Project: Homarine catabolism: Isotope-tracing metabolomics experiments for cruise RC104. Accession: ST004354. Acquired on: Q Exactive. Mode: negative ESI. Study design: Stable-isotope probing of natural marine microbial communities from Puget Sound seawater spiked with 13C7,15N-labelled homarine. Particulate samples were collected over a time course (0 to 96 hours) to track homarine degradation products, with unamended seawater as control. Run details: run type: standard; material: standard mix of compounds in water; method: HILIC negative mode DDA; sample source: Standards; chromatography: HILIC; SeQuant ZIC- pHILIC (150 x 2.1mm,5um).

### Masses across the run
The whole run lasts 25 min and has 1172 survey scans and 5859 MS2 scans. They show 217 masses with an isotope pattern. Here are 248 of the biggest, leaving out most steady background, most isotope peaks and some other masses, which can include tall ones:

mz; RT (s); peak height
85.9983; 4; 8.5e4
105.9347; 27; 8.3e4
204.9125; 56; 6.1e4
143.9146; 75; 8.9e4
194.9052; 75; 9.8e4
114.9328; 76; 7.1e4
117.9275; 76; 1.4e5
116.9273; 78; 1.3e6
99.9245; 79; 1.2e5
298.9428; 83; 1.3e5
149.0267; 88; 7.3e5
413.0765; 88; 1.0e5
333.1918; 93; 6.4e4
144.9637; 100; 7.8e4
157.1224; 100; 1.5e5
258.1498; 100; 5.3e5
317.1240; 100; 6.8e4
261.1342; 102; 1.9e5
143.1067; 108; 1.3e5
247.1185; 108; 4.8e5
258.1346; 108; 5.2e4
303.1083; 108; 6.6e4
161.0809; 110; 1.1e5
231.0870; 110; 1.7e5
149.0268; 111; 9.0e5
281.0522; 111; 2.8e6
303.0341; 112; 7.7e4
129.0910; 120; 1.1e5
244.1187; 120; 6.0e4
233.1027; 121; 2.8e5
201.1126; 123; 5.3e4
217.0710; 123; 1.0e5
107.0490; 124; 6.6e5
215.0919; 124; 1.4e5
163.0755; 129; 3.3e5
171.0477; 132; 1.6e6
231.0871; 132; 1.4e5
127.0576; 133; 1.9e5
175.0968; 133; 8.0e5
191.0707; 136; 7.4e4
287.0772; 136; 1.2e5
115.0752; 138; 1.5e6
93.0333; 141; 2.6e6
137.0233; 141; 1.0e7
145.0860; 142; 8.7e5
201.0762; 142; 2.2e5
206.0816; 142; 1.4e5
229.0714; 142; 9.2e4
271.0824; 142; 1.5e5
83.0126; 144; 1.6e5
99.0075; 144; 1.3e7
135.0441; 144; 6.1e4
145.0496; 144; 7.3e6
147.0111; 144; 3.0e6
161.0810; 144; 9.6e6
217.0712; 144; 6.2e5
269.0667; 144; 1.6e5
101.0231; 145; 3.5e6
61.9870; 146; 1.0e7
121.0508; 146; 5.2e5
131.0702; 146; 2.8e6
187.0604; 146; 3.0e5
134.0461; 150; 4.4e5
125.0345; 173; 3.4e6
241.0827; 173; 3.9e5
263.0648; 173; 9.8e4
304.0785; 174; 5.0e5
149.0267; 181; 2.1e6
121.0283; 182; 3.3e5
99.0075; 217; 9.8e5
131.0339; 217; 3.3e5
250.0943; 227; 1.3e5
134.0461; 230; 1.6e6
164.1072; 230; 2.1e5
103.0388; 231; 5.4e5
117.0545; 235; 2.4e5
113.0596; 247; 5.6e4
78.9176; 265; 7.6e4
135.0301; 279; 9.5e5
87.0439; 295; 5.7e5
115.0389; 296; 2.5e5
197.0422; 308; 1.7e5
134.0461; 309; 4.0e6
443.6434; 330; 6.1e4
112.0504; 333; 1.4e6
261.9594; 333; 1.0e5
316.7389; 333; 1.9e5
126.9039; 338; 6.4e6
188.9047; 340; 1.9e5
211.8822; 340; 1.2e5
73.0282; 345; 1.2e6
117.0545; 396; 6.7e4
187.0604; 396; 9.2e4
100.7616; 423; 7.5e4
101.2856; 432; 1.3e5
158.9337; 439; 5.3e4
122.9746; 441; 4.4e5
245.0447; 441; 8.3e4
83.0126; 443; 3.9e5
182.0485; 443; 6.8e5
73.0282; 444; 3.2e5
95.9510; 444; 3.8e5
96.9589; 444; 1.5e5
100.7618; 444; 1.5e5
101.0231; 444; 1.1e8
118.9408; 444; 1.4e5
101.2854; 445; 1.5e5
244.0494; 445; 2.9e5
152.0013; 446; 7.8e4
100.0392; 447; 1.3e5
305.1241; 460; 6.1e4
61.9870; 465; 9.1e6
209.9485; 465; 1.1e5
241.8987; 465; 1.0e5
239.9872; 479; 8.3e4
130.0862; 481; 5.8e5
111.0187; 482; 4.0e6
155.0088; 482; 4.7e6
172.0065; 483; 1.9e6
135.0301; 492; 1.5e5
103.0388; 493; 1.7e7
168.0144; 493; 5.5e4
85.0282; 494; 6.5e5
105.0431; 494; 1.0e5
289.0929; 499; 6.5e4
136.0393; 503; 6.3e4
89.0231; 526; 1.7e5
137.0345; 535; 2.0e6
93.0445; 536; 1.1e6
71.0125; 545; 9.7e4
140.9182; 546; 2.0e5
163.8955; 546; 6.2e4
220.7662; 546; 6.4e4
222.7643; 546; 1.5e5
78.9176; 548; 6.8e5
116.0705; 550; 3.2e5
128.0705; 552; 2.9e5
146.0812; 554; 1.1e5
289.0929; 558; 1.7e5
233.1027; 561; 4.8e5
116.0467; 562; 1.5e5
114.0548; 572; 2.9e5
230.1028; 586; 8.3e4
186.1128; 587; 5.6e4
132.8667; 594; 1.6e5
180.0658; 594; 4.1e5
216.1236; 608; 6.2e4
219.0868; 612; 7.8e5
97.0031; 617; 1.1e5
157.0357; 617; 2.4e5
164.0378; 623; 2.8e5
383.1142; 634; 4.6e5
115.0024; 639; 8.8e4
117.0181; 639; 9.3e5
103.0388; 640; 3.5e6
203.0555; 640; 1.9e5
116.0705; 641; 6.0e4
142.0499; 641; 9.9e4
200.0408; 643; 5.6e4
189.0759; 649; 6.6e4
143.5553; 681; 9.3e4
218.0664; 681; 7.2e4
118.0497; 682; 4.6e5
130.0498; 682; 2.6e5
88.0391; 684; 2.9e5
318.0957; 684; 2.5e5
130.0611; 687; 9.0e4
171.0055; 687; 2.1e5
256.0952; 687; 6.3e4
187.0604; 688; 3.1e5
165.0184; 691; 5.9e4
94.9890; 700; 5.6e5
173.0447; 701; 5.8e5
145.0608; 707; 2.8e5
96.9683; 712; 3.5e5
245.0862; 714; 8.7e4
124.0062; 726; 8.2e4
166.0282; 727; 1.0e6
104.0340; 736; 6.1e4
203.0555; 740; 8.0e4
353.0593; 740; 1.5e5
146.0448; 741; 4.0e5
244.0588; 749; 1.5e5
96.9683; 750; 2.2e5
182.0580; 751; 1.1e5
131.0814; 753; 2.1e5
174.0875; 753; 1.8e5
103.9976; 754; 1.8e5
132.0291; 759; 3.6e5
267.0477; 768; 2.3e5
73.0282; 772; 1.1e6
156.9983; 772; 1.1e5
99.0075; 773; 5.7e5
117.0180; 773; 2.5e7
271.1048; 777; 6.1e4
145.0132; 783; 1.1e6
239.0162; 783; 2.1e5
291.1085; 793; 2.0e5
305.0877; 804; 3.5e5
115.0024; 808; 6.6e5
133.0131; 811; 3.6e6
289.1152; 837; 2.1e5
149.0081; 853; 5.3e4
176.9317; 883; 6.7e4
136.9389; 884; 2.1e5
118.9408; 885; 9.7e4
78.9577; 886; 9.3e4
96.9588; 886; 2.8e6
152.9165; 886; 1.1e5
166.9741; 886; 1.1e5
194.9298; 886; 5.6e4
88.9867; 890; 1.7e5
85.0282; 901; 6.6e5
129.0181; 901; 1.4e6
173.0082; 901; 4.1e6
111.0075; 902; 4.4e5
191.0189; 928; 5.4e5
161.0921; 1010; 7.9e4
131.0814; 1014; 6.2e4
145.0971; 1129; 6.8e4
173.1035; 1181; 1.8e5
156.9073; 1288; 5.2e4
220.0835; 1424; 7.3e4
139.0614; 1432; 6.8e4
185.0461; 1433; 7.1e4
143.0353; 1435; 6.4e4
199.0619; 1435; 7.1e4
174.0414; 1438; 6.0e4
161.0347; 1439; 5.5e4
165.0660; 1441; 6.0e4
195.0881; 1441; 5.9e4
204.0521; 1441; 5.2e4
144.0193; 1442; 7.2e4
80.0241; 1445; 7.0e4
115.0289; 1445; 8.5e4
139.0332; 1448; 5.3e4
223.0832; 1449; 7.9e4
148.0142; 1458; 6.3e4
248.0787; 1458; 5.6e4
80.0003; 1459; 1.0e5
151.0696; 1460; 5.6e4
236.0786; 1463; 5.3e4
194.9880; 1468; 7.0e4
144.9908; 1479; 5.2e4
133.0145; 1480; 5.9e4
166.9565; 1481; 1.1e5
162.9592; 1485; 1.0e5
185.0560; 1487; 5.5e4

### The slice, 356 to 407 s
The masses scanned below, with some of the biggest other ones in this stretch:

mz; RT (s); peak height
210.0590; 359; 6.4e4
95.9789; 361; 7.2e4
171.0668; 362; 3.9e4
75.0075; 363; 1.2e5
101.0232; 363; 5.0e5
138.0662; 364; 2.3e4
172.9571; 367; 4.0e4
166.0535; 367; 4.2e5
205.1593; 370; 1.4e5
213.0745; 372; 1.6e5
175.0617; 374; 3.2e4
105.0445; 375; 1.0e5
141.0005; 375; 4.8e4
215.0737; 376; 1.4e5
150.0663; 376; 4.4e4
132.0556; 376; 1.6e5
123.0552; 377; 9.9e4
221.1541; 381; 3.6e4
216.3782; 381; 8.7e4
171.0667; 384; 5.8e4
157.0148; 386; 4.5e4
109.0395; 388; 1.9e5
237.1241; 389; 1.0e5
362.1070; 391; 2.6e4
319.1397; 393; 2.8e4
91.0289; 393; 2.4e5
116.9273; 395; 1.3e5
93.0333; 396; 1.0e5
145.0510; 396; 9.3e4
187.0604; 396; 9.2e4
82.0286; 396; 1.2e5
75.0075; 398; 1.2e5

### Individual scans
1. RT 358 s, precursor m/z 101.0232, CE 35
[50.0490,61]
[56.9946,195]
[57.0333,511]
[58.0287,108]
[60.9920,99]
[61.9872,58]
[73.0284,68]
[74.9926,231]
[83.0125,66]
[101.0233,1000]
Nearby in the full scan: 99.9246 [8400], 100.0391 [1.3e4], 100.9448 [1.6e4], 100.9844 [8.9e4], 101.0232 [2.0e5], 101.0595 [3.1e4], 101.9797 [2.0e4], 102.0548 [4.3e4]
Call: Ion formula C4H5O3-; adduct and structure open. (p = 0.92).
Assigned peaks:
  101.0233 = precursor
  83.0125 = C4H3O2- (loss of H2O)
  73.0284 = C3H5O2- (loss of CO)
  60.9920 = CHO3- (loss of C3H4)
  57.0333 = C3H5O- (loss of CO2)

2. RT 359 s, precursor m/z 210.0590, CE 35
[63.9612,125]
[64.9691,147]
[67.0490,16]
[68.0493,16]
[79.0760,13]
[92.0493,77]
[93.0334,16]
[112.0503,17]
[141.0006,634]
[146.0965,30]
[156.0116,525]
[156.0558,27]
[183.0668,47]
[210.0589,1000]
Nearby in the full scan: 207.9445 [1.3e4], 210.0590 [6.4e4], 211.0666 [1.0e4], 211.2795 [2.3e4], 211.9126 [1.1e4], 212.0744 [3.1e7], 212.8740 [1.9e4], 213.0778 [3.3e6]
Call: Tentative composition C10H12NO2S-. (p = 0.64). Class: Benzene and substituted derivatives.
Assigned peaks:
  210.0589 = precursor
  156.0116 = C6H6NO2S- (loss of C4H6)
  146.0965 = C10H12N- (loss of O2S)
  141.0006 = C6H5O2S- (loss of C4H7N)
  92.0493 = C6H6N-
  64.9691 = HO2S-
Chance of each structure for C10H13NO2S [M-H]-:
  N-but-3-enylbenzenesulfonamide, C=CCCNS(=O)(=O)c1ccccc1: 51%
  other: 49%

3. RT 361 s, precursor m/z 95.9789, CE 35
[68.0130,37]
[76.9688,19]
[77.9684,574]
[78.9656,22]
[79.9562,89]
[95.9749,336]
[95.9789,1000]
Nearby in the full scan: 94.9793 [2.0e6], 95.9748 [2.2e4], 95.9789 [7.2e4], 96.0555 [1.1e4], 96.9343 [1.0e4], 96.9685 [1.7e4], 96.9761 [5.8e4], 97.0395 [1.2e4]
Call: Reads as inorganic or metal-containing ion. (p = 0.80)

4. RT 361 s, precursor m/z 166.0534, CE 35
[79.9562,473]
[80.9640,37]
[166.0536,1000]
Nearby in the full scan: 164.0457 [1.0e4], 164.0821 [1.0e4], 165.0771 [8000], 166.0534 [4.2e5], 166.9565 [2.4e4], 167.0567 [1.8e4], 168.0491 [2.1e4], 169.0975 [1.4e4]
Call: Reads as inorganic or metal-containing ion. This scan alone may not settle the call. (p = 0.78)

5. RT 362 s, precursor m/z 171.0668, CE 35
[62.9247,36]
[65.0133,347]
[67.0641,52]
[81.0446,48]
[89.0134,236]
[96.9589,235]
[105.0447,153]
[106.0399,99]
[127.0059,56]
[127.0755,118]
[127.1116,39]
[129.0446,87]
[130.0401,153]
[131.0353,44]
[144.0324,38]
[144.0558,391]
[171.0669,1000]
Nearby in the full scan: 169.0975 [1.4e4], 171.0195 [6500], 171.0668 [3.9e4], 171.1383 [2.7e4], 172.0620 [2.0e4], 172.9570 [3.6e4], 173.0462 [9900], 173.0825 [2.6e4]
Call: Tentative composition C9H7N4-. This spectrum alone may not be enough to confirm it. (p = 0.84).
Assigned peaks:
  171.0669 = precursor
  144.0558 = C8H6N3- (loss of HCN)
  130.0401 = C7H4N3- (loss of C2H3N)
  129.0446 = C8H5N2- (loss of CH2N2)
  106.0399 = C5H4N3- (loss of C4H3N)
  105.0447 = C6H5N2- (loss of C3H2N2)
  65.0133 = C3HN2-

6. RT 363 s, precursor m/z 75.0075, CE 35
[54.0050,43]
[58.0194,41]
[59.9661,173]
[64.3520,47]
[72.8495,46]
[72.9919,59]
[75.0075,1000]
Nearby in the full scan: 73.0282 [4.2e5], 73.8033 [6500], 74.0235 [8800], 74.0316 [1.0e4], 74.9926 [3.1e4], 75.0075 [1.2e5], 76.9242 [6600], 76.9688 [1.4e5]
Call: Reads as inorganic or metal-containing ion. This scan alone may not settle the call. (p = 0.78)

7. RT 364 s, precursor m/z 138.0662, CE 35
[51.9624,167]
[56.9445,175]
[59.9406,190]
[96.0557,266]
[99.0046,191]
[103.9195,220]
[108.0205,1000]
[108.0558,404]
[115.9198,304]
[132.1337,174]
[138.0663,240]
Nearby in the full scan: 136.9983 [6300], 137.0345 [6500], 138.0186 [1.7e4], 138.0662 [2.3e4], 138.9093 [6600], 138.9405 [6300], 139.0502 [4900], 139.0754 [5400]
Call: Mass differences fit CH2O to 108.0558, C2H2O to 96.0557.

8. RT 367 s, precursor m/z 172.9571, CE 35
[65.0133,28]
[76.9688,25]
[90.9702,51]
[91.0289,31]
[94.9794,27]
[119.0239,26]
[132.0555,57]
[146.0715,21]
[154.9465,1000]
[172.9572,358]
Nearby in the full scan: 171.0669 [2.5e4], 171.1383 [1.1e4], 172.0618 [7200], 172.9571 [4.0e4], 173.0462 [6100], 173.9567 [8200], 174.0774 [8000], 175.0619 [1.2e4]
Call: Formula candidates: C5H2ClN2OS- 0.37.

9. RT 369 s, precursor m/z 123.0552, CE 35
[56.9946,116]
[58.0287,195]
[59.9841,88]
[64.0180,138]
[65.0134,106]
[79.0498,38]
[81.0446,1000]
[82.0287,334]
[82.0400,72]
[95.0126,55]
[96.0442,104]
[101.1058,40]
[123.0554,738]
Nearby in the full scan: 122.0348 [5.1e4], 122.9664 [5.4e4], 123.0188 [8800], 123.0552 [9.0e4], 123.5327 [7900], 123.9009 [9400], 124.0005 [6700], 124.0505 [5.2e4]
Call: Mass differences fit HCN to 96.0442, C2H2O to 81.0446. Small ions: 82.0287 C4H4NO-, 81.0446 C4H5N2-.

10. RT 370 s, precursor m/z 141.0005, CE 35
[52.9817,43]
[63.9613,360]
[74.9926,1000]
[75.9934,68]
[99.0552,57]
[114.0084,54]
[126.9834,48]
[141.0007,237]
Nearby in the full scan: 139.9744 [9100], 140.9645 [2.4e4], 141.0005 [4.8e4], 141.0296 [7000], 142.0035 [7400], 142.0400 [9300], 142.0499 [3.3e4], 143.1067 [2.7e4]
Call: Tentative composition C6H5O2S-. This scan alone may not settle the call. Some main peaks are unassigned, so the spectrum may be mixed.

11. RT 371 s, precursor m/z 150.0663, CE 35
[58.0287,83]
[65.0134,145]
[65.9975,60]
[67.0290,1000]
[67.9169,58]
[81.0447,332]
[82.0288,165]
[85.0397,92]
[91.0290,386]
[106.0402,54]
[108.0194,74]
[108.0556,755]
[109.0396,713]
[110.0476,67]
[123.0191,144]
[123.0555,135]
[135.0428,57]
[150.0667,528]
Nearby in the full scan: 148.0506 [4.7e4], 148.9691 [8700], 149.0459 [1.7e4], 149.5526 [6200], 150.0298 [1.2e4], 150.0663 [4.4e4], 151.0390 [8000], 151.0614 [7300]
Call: Mass differences fit HCN to 123.0555, C2H2O to 108.0556. Formula candidates: C7H8N3O- 0.71. Top candidate: [M-H]- of C7H9N3O. If C7H8N3O-: assigned product ions: 123.0555 C6H7N2O-, 109.0396 C5H5N2O-, 108.0556 C5H6N3-, 108.0194 C4H2N3O-, 106.0402 C5H4N3-, 91.0290 C5H3N2-, 85.0397 C3H5N2O-, 82.0288 C4H4NO-, 81.0447 C4H5N2-, 67.0290 C3H3N2-, 65.9975 C3NO-, 65.0134 C3HN2-, 58.0287 C2H4NO-.

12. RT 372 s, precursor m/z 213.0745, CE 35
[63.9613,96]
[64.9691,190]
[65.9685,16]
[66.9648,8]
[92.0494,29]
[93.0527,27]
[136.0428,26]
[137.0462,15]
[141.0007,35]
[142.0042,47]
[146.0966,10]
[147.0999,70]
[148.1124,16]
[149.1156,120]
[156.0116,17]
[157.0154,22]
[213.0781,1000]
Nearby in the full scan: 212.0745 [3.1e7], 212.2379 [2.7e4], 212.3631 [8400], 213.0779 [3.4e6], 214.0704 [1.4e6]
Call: Small ions: 146.0966 C10H12N-, 92.0494 C6H6N-. The spectrum may be mixed.

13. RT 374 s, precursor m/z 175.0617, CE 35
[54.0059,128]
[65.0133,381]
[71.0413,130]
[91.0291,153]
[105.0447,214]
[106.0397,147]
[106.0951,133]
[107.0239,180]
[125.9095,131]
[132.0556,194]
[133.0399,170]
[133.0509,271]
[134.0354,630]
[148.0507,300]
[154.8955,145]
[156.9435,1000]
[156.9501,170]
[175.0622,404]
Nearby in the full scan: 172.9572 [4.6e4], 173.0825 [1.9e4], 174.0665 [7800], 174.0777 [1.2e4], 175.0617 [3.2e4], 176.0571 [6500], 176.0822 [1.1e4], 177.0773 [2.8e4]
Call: Mass differences fit HCN to 148.0507, C2H2O to 133.0509, HNCO to 132.0556. Small ions: 105.0447 C6H5N2-, 91.0291 C5H3N2-.

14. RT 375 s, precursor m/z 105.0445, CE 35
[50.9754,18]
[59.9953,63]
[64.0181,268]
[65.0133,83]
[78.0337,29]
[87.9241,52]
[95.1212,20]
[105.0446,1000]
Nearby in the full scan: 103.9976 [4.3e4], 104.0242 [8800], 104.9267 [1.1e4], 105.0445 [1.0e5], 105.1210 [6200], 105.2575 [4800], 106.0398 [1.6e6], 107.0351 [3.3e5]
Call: Mass differences fit HCN to 78.0337. Small ions: 78.0337 C5H4N-.

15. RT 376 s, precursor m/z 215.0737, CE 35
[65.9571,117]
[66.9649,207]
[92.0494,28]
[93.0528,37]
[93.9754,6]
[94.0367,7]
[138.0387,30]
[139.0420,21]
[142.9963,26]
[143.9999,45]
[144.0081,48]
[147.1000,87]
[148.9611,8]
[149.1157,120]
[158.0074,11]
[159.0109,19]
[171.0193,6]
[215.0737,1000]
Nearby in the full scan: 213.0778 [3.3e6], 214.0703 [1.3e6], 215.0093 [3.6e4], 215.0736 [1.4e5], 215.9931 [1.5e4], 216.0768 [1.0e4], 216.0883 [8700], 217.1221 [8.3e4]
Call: No confident match or formula.

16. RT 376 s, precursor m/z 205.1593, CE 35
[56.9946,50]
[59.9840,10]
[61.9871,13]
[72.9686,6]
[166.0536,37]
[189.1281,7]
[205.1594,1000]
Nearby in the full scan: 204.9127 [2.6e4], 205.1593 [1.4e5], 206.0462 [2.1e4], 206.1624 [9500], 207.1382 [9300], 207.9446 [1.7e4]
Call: Tentative composition C14H21O-. This scan alone may not settle the call.

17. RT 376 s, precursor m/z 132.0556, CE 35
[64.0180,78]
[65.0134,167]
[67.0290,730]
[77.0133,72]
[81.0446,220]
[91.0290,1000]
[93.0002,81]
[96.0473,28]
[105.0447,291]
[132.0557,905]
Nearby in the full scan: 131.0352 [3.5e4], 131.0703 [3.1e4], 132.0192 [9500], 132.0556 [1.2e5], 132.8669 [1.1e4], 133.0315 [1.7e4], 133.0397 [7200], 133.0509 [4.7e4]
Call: Tentative composition C7H6N3-. This spectrum alone may not be enough to confirm it. (p = 0.63).
Assigned peaks:
  132.0557 = precursor
  105.0447 = C6H5N2- (loss of HCN)
  91.0290 = C5H3N2- (loss of C2H3N)
  77.0133 = C4HN2- (loss of C3H5N)
  67.0290 = C3H3N2- (loss of C4H3N)
  65.0134 = C3HN2- (loss of C4H5N)
  64.0180 = C4H2N- (loss of C3H4N2)

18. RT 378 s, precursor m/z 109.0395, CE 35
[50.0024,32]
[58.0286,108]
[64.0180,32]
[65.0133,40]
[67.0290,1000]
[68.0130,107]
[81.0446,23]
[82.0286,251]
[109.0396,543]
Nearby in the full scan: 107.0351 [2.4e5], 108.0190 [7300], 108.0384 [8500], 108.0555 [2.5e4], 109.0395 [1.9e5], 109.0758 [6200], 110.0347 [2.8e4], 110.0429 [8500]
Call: Mass differences fit HCN to 82.0286, C2H2O to 67.0290. Small ions: 82.0286 C4H4NO-, 68.0130 C3H2NO-, 67.0290 C3H3N2-.

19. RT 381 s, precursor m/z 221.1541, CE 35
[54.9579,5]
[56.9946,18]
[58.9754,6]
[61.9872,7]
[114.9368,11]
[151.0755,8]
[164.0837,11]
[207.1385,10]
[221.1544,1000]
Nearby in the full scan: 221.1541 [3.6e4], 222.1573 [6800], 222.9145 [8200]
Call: Ion formula C14H21O2-; adduct and structure open. This scan alone may not settle the call.

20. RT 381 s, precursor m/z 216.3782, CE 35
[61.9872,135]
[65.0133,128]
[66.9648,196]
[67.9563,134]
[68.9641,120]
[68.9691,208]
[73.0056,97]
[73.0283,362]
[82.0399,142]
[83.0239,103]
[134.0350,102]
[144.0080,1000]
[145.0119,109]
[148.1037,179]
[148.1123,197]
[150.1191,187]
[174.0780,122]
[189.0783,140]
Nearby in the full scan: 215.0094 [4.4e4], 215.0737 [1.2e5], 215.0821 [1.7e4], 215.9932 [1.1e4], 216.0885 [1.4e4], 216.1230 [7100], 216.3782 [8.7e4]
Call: Not annotated.

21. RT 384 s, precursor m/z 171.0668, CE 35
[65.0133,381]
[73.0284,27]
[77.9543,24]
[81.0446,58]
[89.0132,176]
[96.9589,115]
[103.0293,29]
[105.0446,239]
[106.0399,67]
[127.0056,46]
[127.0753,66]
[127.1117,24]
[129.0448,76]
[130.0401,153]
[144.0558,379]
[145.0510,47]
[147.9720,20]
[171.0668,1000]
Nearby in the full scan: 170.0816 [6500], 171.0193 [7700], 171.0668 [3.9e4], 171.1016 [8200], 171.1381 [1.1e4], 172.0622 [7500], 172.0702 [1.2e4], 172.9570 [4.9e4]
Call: Mass differences fit HCN to 144.0558, CO2 to 127.0753. Small ions: 81.0446 C4H5N2-, 73.0284 C3H5O2-.

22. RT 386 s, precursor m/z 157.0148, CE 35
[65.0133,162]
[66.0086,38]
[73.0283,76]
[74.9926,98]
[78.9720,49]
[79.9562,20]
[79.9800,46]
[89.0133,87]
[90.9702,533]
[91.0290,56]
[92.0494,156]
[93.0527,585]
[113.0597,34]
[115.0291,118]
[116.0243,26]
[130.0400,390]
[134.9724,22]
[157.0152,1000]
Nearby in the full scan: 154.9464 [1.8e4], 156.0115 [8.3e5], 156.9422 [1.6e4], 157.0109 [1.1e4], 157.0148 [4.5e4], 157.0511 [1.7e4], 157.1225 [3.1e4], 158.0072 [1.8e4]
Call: Small ions: 92.0494 C6H6N-, 91.0290 C5H3N2-. The spectrum may be mixed.

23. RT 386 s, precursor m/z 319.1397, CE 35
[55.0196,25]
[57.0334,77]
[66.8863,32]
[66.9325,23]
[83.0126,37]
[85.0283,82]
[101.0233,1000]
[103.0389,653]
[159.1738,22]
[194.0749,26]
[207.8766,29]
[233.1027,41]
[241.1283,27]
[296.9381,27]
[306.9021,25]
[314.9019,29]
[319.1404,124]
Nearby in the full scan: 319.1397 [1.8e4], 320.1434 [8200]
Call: Small ions: 103.0389 C4H7O3-, 101.0233 C4H5O3-, 85.0283 C4H5O2-, 57.0334 C3H5O-.

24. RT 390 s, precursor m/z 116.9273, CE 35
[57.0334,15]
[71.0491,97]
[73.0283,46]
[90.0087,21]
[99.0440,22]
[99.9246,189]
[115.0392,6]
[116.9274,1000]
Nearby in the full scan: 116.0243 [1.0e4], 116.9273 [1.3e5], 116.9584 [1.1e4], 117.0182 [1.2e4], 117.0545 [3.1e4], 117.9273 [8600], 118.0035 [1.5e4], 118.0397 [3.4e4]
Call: Unassigned.

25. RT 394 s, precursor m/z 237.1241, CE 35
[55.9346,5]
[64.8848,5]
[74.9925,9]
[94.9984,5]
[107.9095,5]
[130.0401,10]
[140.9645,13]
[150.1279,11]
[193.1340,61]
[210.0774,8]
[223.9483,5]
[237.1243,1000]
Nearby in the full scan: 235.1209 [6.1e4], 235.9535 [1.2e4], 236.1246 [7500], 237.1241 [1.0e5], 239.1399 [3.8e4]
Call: Formula candidates: C12H17N2O3- 0.52. If C12H17N2O3-: assigned ions: 193.1340 C11H17N2O-, 150.1279 C10H16N-.

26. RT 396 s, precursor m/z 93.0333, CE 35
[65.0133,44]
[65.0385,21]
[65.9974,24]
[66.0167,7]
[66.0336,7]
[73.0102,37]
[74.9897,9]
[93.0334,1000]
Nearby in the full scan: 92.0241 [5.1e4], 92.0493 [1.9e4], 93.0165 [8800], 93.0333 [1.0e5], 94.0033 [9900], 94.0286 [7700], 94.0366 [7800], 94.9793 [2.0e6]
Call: Mass differences fit CO to 65.0385. Small ions: 65.0385 C5H5-.

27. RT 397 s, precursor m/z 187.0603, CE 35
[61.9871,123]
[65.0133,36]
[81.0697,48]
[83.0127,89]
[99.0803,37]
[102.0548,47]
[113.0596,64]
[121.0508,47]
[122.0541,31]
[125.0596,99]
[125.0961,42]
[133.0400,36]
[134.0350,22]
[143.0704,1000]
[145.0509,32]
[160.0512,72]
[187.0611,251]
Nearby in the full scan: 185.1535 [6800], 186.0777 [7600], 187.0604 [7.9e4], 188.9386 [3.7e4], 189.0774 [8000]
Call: Ion formula C8H11O5-; adduct and structure open. (p = 0.99).
Assigned peaks:
  187.0611 = precursor
  143.0704 = C7H11O3- (loss of CO2)
  125.0596 = C7H9O2- (loss of CH2O3)
  113.0596 = C6H9O2- (loss of C2H2O3)
  83.0127 = C4H3O2-
  81.0697 = C6H9-

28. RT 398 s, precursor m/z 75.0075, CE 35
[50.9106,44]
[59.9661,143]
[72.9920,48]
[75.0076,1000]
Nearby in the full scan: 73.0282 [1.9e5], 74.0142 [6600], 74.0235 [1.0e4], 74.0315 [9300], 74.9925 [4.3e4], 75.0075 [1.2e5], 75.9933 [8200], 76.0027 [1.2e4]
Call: Reads as inorganic or metal-containing ion. This scan alone may not settle the call. (p = 0.78)

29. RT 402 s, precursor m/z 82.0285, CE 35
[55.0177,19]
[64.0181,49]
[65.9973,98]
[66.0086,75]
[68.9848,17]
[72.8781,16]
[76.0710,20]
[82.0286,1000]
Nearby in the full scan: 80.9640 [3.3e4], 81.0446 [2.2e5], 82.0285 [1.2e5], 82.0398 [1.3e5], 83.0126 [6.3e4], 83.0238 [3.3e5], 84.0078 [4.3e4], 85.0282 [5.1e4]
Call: Mass differences fit H2O to 64.0181. Small ions: 55.0177 C3H3O-. The spectrum may be mixed.

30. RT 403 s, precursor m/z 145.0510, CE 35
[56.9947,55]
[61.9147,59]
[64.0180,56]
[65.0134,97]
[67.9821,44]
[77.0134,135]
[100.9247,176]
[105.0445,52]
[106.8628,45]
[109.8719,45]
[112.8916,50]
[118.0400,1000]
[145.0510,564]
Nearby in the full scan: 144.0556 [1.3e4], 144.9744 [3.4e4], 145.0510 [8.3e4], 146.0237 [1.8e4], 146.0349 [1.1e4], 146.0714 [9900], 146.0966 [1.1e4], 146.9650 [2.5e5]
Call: Ion C7H5N4-, likely [M-H]- of C7H6N4; structure open. (p = 0.78).
Assigned peaks:
  145.0510 = precursor
  118.0400 = C6H4N3- (loss of HCN)
  105.0445 = C6H5N2- (loss of CN2)
  77.0134 = C4HN2- (loss of C3H4N2)
  65.0134 = C3HN2- (loss of C4H4N2)
  64.0180 = C4H2N- (loss of C3H3N3)

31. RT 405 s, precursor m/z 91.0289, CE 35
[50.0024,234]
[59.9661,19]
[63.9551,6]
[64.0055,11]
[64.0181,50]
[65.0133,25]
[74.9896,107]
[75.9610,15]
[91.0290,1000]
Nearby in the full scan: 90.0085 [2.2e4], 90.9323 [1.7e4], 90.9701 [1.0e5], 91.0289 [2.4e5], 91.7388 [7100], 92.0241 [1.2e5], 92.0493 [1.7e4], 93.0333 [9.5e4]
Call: Mass differences fit HCN to 64.0181. Small ions: 64.0181 C4H2N-.

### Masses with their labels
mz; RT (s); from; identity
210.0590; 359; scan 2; tentatively C10H12NO2S-
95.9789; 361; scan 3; probably an inorganic or metal-containing ion
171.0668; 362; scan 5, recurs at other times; tentatively C9H7N4- (perhaps background, or a peak's tail)
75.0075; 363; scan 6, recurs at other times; probably an inorganic or metal-containing ion (perhaps background, or a peak's tail)
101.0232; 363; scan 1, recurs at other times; C4H5O3- (perhaps background, or a peak's tail)
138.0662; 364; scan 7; unlabelled
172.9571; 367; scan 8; unlabelled
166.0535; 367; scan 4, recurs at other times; probably an inorganic or metal-containing ion (perhaps background, or a peak's tail)
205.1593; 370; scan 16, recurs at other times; tentatively C14H21O- (perhaps background, or a peak's tail)
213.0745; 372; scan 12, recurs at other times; unlabelled (perhaps background, or a peak's tail)
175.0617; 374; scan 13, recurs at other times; unlabelled (perhaps background, or a peak's tail)
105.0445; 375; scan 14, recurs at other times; unlabelled (perhaps background, or a peak's tail)
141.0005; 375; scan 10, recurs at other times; tentatively C6H5O2S- (the spectrum may be mixed) (perhaps background, or a peak's tail)
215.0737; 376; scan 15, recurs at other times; unlabelled (perhaps background, or a peak's tail)
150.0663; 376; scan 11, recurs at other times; unlabelled (perhaps background, or a peak's tail)
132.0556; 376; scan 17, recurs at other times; tentatively C7H6N3- (perhaps background, or a peak's tail)
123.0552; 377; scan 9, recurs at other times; unlabelled (perhaps background, or a peak's tail)
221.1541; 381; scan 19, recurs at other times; probably C14H21O2- (perhaps background, or a peak's tail)
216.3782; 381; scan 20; unlabelled
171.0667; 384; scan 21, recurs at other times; unlabelled (perhaps background, or a peak's tail)
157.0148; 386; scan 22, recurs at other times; unlabelled (perhaps background, or a peak's tail)
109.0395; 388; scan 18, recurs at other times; unlabelled (perhaps background, or a peak's tail)
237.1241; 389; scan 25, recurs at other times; unlabelled (perhaps background, or a peak's tail)
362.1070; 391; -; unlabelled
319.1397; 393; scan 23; unlabelled
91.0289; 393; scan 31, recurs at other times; unlabelled (perhaps background, or a peak's tail)
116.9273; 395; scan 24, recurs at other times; unlabelled (perhaps background, or a peak's tail)
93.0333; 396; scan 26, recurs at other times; unlabelled (perhaps background, or a peak's tail)
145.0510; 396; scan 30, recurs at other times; probably C7H6N4 [M-H]- (perhaps background, or a peak's tail)
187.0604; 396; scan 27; C8H11O5-
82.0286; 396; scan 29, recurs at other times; unlabelled (perhaps background, or a peak's tail)
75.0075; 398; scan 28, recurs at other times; probably an inorganic or metal-containing ion (perhaps background, or a peak's tail)